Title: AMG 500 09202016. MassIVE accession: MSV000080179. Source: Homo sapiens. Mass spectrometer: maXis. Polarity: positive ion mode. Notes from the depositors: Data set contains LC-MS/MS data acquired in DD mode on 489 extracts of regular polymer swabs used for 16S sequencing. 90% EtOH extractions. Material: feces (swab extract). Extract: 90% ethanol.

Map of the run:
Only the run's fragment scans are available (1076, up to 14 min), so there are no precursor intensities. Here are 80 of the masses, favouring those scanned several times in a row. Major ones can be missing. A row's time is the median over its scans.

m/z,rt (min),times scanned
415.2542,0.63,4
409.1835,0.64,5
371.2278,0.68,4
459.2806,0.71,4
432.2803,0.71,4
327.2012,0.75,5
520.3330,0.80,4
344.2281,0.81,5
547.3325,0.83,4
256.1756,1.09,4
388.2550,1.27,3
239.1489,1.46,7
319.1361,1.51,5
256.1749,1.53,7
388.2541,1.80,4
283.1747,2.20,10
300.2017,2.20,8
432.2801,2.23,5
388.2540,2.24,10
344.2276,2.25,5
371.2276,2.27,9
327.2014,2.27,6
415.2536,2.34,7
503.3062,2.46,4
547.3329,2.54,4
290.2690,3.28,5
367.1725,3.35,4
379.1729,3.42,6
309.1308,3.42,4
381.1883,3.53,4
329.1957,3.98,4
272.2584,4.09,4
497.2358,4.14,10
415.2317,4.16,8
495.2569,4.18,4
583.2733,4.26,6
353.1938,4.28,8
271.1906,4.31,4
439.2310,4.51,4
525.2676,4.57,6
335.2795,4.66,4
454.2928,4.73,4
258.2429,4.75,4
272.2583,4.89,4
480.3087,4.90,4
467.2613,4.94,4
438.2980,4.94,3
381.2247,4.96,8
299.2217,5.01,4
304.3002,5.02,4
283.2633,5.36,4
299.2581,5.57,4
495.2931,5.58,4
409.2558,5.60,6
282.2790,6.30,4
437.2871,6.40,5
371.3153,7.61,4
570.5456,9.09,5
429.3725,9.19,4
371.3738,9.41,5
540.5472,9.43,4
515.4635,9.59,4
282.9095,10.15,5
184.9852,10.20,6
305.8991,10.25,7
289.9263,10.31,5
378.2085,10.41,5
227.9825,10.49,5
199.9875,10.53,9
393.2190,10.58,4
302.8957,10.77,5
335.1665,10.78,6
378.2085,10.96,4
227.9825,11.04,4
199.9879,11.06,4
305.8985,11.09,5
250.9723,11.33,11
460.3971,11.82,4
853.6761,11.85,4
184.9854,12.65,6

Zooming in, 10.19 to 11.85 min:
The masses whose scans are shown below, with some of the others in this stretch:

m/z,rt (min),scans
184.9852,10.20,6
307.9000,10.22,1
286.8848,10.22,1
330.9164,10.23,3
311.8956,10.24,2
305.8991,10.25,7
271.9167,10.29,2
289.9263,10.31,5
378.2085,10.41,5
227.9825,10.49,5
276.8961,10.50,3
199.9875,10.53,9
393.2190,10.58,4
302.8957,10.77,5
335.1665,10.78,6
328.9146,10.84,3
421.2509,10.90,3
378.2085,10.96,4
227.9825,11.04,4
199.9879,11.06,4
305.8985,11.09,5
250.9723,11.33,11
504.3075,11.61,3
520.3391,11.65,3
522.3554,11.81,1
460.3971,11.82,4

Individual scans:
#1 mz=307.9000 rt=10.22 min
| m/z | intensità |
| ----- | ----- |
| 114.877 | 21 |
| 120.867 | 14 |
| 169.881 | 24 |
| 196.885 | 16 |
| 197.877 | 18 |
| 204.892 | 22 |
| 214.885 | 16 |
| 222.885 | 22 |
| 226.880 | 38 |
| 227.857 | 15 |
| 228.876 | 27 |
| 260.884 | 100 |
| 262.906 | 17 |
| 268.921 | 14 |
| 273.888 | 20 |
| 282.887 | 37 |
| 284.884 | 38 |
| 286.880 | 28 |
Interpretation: Likely inorganic or metal-containing ion. Confidence 0.65.

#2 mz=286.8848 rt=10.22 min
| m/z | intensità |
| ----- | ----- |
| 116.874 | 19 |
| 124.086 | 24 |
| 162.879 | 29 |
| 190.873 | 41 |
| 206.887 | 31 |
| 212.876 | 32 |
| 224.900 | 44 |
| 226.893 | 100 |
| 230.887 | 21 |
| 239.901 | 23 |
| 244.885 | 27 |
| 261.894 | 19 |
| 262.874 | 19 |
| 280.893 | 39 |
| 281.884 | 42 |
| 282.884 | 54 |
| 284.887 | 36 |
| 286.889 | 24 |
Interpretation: Likely inorganic or metal-containing ion. Confidence 0.65.

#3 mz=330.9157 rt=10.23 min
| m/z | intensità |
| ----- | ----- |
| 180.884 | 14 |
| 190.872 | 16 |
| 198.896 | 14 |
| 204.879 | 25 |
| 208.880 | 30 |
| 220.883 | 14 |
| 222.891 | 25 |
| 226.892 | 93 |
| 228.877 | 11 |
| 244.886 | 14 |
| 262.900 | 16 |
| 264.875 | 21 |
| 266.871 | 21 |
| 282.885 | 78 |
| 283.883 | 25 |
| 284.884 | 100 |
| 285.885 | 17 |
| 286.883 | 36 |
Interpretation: Likely inorganic or metal-containing ion. Confidence 0.80.

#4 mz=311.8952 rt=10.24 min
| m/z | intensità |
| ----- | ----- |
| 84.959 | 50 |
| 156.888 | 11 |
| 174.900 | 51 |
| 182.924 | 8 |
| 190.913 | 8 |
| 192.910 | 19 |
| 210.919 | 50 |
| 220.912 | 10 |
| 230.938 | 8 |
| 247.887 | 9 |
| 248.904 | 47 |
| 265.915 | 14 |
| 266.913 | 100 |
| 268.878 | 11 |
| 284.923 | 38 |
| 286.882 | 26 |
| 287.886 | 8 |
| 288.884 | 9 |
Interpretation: Likely inorganic or metal-containing ion. Confidence 0.80.

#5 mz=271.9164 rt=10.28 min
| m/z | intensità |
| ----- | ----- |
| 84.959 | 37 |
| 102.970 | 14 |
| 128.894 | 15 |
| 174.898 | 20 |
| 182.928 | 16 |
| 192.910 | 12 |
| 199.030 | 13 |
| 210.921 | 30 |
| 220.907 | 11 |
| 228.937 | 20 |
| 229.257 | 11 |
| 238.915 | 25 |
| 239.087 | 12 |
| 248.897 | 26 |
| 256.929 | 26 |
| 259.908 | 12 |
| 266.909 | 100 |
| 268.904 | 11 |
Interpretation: Likely inorganic or metal-containing ion. Confidence 0.65.

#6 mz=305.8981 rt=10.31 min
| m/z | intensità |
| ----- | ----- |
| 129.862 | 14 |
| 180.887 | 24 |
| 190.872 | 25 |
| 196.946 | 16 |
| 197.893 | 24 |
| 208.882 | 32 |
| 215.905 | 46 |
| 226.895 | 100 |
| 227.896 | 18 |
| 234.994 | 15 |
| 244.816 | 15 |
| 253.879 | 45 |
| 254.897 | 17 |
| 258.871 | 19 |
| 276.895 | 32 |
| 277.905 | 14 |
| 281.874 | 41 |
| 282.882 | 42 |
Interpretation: Likely inorganic or metal-containing ion. Confidence 0.65.

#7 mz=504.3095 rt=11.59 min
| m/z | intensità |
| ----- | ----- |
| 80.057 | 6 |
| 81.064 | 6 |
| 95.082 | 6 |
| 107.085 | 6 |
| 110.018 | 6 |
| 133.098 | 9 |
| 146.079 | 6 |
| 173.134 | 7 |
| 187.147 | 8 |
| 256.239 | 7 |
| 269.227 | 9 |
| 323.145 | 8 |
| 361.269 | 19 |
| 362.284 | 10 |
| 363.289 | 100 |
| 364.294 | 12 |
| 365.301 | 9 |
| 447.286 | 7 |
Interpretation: [M+H]+ of LPE 20:3, C25H46NO7P (rule-based lipid annotation). The chain is known only by its carbons and double bonds.
Annotated peaks: 107.085 C8H11+ | 187.147 C14H19+ | 447.286 C23H44O6P+ loss of C2H3NO

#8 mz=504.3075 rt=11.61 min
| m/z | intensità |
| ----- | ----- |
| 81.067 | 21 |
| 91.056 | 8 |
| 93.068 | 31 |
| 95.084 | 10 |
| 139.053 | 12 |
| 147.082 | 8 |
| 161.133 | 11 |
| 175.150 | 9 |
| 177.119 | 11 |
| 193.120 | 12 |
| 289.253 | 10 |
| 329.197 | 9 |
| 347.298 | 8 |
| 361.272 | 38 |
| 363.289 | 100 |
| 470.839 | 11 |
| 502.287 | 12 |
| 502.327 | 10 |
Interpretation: Level 3: LPE 20:3 | C25H46NO7P | [M+H]+.
Annotated peaks: 139.053 C11H7+ | 361.272 C23H37O3+

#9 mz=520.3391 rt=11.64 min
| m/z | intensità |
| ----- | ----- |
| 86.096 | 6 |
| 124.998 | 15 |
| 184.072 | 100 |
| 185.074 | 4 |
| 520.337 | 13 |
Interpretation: Likely the lipid LPC 18:2 (C26H50NO7P, [M+H]+). Confidence 0.82.
Annotated peaks: 86.096 C5H12N+ | 124.998 C2H6O4P+ | 184.072 C5H15NO4P+ | 520.337 C26H51NO7P+ precursor

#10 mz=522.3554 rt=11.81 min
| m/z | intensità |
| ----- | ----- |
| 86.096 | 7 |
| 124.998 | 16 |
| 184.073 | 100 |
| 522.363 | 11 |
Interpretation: Composition C26H53NO7P+; not identified further. Confidence 0.97. Class: Glycerophospholipids. This scan alone may not settle the call.
Annotated peaks: 86.096 C5H12N+ | 184.073 C5H15NO4P+

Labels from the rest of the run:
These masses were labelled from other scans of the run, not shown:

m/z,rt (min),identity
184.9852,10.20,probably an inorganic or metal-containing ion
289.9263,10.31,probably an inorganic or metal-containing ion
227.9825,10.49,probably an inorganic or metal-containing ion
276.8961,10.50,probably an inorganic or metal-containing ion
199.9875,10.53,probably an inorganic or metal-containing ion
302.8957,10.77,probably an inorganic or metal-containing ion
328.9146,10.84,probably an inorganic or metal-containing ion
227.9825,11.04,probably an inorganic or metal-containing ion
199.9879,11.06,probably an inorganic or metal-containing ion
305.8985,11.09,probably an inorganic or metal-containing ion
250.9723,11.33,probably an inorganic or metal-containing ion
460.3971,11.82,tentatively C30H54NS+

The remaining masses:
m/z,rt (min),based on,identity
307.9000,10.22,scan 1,probably an inorganic or metal-containing ion
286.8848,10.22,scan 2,probably an inorganic or metal-containing ion
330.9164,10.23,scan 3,probably an inorganic or metal-containing ion
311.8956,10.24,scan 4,probably an inorganic or metal-containing ion
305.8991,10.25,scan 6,probably an inorganic or metal-containing ion
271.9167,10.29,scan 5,probably an inorganic or metal-containing ion
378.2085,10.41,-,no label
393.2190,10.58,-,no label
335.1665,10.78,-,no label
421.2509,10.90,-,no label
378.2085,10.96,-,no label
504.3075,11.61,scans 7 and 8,"LPE 20:3, C25H46NO7P [M+H]+"
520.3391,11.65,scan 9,"likely LPC 18:2, C26H50NO7P [M+H]+"
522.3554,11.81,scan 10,probably C26H53NO7P+